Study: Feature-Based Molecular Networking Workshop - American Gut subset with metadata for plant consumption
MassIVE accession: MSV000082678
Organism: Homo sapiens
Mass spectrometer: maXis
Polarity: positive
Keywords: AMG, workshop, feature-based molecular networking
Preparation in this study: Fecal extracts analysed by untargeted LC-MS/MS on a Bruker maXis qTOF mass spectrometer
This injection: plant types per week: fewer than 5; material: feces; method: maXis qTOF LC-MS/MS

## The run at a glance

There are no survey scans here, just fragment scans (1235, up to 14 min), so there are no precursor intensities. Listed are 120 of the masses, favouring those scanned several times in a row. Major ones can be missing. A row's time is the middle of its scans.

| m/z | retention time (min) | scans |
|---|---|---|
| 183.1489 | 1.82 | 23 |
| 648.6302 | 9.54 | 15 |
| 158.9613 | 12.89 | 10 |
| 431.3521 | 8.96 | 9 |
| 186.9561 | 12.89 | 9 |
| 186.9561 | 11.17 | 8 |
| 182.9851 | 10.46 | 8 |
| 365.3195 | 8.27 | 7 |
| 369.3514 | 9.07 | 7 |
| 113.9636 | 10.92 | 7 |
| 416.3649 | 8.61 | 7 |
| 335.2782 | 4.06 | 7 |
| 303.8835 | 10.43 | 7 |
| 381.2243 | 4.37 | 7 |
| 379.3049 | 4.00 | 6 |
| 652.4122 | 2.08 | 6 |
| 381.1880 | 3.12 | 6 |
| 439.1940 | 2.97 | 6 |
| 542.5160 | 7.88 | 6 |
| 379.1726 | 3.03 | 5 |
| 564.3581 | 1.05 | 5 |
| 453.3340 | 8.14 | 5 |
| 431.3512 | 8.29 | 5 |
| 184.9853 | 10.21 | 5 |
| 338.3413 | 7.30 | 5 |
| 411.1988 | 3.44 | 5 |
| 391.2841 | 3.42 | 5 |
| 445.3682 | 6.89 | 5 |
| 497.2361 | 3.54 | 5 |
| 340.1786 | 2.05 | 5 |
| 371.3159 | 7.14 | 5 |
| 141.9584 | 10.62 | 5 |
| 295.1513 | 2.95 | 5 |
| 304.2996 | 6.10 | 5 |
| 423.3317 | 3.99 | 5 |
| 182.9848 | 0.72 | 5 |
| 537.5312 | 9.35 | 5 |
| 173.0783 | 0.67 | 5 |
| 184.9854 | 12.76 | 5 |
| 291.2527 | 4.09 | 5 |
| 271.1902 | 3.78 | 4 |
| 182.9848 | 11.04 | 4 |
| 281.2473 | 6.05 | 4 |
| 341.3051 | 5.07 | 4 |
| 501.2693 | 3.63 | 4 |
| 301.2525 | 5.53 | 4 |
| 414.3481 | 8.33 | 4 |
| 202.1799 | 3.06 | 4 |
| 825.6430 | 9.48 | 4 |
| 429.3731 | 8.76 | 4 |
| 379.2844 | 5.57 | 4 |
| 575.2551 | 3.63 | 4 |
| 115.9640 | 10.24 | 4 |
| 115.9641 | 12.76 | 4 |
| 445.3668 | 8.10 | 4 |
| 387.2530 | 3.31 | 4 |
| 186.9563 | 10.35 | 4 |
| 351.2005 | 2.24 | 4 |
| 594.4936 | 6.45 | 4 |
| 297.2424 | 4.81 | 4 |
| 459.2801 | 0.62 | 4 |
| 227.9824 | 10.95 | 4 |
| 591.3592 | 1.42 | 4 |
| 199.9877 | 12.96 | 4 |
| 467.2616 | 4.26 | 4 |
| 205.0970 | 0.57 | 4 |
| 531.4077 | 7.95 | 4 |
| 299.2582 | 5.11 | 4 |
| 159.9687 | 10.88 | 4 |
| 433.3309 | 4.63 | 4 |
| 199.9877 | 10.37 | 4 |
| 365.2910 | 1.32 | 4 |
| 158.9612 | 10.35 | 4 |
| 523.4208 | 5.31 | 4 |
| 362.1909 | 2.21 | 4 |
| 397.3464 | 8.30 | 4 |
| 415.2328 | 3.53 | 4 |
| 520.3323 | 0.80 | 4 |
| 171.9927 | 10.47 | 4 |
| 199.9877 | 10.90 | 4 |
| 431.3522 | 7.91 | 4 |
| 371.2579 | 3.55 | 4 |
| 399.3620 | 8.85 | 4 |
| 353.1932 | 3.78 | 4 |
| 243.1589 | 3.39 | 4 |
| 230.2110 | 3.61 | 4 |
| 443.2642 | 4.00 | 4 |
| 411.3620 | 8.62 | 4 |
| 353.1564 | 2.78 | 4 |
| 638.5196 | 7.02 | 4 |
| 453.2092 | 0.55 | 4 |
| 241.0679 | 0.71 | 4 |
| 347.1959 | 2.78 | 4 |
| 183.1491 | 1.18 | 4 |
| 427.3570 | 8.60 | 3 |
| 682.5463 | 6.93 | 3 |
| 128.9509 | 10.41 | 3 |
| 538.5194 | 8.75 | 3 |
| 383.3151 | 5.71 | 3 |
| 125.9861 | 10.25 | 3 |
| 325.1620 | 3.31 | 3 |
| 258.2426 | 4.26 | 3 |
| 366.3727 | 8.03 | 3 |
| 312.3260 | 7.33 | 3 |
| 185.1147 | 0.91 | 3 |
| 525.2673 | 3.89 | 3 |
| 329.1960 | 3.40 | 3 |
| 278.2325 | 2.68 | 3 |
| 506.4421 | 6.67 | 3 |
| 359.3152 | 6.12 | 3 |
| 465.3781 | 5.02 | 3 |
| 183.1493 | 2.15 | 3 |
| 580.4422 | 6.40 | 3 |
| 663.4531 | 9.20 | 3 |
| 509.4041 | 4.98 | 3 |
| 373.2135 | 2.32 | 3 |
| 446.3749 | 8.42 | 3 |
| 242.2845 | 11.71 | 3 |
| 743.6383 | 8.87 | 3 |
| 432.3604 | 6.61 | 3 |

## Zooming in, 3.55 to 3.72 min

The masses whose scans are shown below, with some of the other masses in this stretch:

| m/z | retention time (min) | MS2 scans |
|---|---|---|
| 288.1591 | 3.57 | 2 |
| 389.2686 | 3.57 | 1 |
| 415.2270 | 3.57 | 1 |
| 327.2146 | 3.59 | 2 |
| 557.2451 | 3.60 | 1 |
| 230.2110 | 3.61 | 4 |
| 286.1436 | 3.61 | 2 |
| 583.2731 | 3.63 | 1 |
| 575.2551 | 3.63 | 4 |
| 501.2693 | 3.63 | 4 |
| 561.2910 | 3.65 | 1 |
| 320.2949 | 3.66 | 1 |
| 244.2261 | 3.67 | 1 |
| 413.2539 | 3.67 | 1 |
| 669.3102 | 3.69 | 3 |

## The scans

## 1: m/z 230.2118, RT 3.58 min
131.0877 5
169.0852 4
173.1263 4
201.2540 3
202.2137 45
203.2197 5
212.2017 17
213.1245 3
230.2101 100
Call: Best ion formula, uncertain: C13H28NO2+. The call may need more than this one scan.

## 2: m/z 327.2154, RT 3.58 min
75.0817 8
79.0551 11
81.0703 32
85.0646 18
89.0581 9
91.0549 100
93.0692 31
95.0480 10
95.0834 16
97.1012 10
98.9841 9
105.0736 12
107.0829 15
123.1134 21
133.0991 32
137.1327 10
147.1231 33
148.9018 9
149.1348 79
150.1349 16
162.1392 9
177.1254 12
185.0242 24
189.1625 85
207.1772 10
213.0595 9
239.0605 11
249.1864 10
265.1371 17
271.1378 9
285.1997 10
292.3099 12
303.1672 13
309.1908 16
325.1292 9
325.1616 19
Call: Small ions: 137.1327 C10H17+, 97.1012 C7H13+, 85.0646 C5H9O+, 81.0703 C6H9+.

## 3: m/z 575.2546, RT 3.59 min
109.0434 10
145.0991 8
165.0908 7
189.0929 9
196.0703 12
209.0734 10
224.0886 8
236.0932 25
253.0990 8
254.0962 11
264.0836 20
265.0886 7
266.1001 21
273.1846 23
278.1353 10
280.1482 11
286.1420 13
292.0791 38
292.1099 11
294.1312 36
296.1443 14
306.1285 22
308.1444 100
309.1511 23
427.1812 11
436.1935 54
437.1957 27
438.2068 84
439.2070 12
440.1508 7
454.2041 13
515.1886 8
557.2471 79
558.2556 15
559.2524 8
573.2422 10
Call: C33H36FN2O6+; most likely C33H35FN2O6 as [M+H]+. No structure assigned. Estimated probability 0.91.
Fragment ions: m/z 165.0908 C10H13O2+; m/z 189.0929 C9H14FO3+; m/z 236.0932 C9H15FNO5+; m/z 253.0990 C12H14FN2O3+; m/z 254.0962 C19H12N+; m/z 273.1846 C18H25O2+; m/z 286.1420 C14H22O6+•; m/z 309.1511 C23H19N+•; m/z 437.1957 C26H29O6+; m/z 439.2070 C30H28FO2+
Structure candidates for C33H35FN2O6 [M+H]+, most likely first: CC(C)C1(C(=O)Nc2ccccc2)C(=O)N(CCC(O)CC(O)CC(=O)O)C(c2ccc(F)cc2)=C1c1ccccc1: 48%; other: 52%

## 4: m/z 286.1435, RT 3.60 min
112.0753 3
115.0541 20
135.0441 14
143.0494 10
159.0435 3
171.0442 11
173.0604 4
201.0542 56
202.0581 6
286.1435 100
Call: [M+H]+ of Piperine (C17H19NO3); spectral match. O=C(C=CC=Cc1ccc2c(c1)OCO2)N1CCCCC1.
Fragment ions: m/z 112.0753 C6H10NO+ (piece *C(=O)N1CCCCC1); m/z 115.0541 C9H7+; m/z 135.0441 C8H7O2+; m/z 143.0494 C10H7O+; m/z 159.0435 C10H7O2+; m/z 171.0442 C11H7O2+; m/z 173.0604 C11H9O2+ (piece *C=CC=Cc1ccc2c(c1)OCO2); m/z 201.0542 C12H9O3+ (piece *C(=O)C=CC=Cc1ccc2c(c1)OCO2); m/z 286.1435 precursor

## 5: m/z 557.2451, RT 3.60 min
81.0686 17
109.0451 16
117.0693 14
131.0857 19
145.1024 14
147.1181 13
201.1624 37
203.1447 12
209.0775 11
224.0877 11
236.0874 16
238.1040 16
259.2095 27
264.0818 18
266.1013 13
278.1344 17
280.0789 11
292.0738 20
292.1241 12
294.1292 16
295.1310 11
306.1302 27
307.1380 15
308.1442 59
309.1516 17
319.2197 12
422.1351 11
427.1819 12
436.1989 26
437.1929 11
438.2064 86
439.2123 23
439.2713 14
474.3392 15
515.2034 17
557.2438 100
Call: Elutes with scan 3, and the two masses fit one molecule, C33H35FN2O6, as [M+H]+ there and [M+H-H2O]+ here. That would make the ion C33H34FN2O5+.
Fragment ions: m/z 109.0451 C7H6F+; m/z 117.0693 C9H9+; m/z 145.1024 C8H14FO+; m/z 147.1181 C8H16FO+; m/z 203.1447 C11H20FO2+; m/z 224.0877 C15H11FN+; m/z 236.0874 C16H11FN+; m/z 264.0818 C17H11FNO+; m/z 266.1013 C13H16NO5+; m/z 278.1344 C19H17FN+; m/z 292.1241 C23H16+•; m/z 294.1292 C19H17FNO+; m/z 436.1989 C25H28N2O5+•; m/z 557.2438 precursor
Structure candidates for C33H33FN2O5 [M+H]+, most likely first: CC(C)C1(C(=O)Nc2ccccc2)C(=O)N(CCC2CC(O)CC(=O)O2)C(c2ccc(F)cc2)=C1c1ccccc1: 20%; CC(C)c1c(OC(=O)Nc2ccccc2)c(-c2ccccc2)c(-c2ccc(F)cc2)n1CCC1CC(O)CC(=O)O1: 6%; other: 74%

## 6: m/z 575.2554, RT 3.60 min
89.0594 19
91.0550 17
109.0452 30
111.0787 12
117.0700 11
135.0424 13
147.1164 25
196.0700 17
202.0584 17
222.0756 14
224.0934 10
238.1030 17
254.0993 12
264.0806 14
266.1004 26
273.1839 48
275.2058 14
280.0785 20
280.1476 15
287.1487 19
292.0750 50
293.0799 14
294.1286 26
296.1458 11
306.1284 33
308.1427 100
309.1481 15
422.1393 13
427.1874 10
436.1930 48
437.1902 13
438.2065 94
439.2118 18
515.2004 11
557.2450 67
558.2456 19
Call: C33H36FN2O6+; most likely C33H35FN2O6 as [M+H]+. No structure assigned. Estimated probability 0.90.
Fragment ions: m/z 109.0452 C7H6F+; m/z 117.0700 C9H9+; m/z 147.1164 C11H15+; m/z 202.0584 C7H10N2O5+•; m/z 222.0756 C11H12NO4+; m/z 224.0934 C8H15FNO5+; m/z 238.1030 C16H13FN+; m/z 273.1839 C18H25O2+; m/z 280.1476 C16H21FO3+•; m/z 287.1487 C14H23O6+; m/z 308.1427 C23H18N+; m/z 422.1393 C24H21FNO5+; m/z 427.1874 C23H27N2O6+; m/z 436.1930 C26H27FNO4+; m/z 437.1902 C30H26FO2+; m/z 557.2450 C33H34FN2O5+ loss of H2O
Structure candidates for C33H35FN2O6 [M+H]+, most likely first: CC(C)C1(C(=O)Nc2ccccc2)C(=O)N(CCC(O)CC(O)CC(=O)O)C(c2ccc(F)cc2)=C1c1ccccc1: 48%; other: 52%

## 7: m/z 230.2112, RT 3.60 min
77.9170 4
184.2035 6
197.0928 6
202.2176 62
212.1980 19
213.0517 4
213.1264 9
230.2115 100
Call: Best ion formula, uncertain: C13H28NO2+. The call may need more than this one scan.

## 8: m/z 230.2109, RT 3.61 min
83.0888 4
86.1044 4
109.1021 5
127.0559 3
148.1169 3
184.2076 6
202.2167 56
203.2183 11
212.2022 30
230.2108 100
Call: Best ion formula, uncertain: C13H28NO2+. The call may need more than this one scan. Estimated probability 0.84.
Fragment ions: m/z 109.1021 C8H13+; m/z 202.2167 C12H28NO+ loss of CO; m/z 230.2108 precursor
Structure candidates for C13H27NO2 [M+H]+, most likely first: CCCCCCCNCCCCCC(=O)O: 10%; other: 90%

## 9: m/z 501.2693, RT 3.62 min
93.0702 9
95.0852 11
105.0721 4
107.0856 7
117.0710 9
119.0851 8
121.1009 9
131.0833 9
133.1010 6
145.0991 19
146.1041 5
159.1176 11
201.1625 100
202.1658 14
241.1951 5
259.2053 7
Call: Best ion formula, uncertain: C25H41O10+.

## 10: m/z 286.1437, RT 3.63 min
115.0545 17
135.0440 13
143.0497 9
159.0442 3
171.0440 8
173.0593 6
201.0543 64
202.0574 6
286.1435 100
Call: Level 2: Piperine | C17H19NO3 | [M+H]+ | O=C(C=CC=Cc1ccc2c(c1)OCO2)N1CCCCC1.
Fragment ions: m/z 115.0545 C9H7+; m/z 135.0440 C8H7O2+; m/z 143.0497 C10H7O+; m/z 159.0442 C10H7O2+; m/z 171.0440 C11H7O2+; m/z 173.0593 C11H9O2+ (piece *C=CC=Cc1ccc2c(c1)OCO2); m/z 201.0543 C12H9O3+ (piece *C(=O)C=CC=Cc1ccc2c(c1)OCO2); m/z 286.1435 precursor

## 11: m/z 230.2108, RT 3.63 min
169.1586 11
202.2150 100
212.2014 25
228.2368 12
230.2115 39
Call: Best ion formula, uncertain: C13H28NO2+.

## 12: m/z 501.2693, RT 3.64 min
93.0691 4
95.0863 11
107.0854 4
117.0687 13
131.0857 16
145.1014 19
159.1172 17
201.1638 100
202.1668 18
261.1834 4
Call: Best ion formula, uncertain: C25H41O10+. Estimated probability 0.88.
Fragment ions: m/z 93.0691 C7H9+; m/z 95.0863 C7H11+; m/z 107.0854 C8H11+; m/z 131.0857 C10H11+; m/z 145.1014 C11H13+; m/z 159.1172 C12H15+; m/z 201.1638 C15H21+

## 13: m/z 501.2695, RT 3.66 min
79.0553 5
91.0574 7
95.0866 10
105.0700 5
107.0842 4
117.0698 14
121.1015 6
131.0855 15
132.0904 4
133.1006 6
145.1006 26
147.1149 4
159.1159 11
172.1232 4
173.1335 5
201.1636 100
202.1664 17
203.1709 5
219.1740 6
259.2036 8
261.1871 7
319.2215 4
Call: C25H41O10+; most likely C25H40O10 as [M+H]+. No structure assigned. Estimated probability 0.80.
Fragment ions: m/z 105.0700 C8H9+; m/z 117.0698 C9H9+; m/z 121.1015 C9H13+; m/z 131.0855 C10H11+; m/z 133.1006 C10H13+; m/z 145.1006 C11H13+; m/z 159.1159 C12H15+; m/z 201.1636 C15H21+; m/z 219.1740 C15H23O+

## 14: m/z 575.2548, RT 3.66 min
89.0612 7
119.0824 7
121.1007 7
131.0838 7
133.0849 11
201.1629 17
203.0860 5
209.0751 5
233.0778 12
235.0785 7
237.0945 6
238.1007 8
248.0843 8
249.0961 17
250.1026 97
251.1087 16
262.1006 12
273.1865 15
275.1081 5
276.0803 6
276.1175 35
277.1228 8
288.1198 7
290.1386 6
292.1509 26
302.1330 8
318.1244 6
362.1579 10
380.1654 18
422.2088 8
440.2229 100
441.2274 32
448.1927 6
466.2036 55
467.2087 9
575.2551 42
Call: Likely para-Hydroxyatorvastatin, CC(C)c1c(C(=O)Nc2ccc(O)cc2)c(-c2ccccc2)c(-c2ccc(F)cc2)n1CCC(O)CC(O)CC(=O)O (C33H35FN2O6, [M+H]+). Estimated probability 0.79. Likely class: Pyrroles.
Fragment ions: m/z 119.0824 C4H11N2O2+; m/z 121.1007 C9H13+; m/z 201.1629 C15H21+; m/z 209.0751 C15H10F+; m/z 233.0778 C8H13N2O6+; m/z 250.1026 C17H13FN+; m/z 262.1006 C15H15FO3+•; m/z 273.1865 C15H26FO3+; m/z 275.1081 C16H16FO3+; m/z 276.1175 C19H15FN+; m/z 290.1386 C16H20NO4+; m/z 302.1330 C21H17FN+; m/z 448.1927 C27H27FNO4+; m/z 466.2036 C27H29FNO5+; m/z 575.2551 precursor
Structure candidates for C33H35FN2O6 [M+H]+, most likely first: para-Hydroxyatorvastatin, CC(C)c1c(C(=O)Nc2ccc(O)cc2)c(-c2ccccc2)c(-c2ccc(F)cc2)n1CCC(O)CC(O)CC(=O)O: 79%; ortho-Hydroxyatorvastatin, CC(C)c1c(C(=O)Nc2ccccc2O)c(-c2ccccc2)c(-c2ccc(F)cc2)n1CCC(O)CC(O)CC(=O)O: 12%; other: 9%

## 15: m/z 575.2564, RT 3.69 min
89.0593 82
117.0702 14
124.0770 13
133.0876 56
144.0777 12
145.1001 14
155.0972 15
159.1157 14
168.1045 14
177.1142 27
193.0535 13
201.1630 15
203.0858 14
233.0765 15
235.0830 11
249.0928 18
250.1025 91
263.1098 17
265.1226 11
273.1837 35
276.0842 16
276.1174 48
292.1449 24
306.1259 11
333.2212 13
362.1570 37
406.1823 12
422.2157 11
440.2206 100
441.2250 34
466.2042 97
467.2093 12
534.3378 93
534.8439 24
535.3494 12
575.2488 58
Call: Small ions: 117.0702 C9H9+, 89.0593 C4H9O2+. Possible markers: 89.0593 (polyethylene glycol unit).

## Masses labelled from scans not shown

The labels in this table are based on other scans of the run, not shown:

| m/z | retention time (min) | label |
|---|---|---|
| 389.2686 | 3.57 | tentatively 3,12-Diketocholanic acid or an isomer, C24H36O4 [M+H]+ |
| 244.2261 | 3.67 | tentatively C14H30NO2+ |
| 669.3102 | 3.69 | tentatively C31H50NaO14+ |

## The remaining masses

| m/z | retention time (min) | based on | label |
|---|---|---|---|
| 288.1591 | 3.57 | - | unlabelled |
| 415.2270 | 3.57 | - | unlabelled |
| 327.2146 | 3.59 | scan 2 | unlabelled |
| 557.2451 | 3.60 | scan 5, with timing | probably [M+H-H2O]+ of the molecule that gives 575.2551 (likely para-Hydroxyatorvastatin) |
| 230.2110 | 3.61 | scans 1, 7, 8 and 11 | tentatively C13H28NO2+ |
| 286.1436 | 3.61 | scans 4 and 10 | putatively Piperine, C17H19NO3 [M+H]+ |
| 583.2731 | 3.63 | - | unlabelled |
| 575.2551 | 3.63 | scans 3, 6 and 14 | likely para-Hydroxyatorvastatin, C33H35FN2O6 [M+H]+ |
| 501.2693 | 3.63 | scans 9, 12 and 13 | probably C25H40O10 [M+H]+ |
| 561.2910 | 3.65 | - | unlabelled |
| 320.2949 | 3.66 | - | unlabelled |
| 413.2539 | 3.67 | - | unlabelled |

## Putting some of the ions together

- At 3.63 min, 2 masses probably come from one molecule, likely para-Hydroxyatorvastatin (C33H35FN2O6): 575.2551 [M+H]+ and 557.2451 [M+H-H2O]+.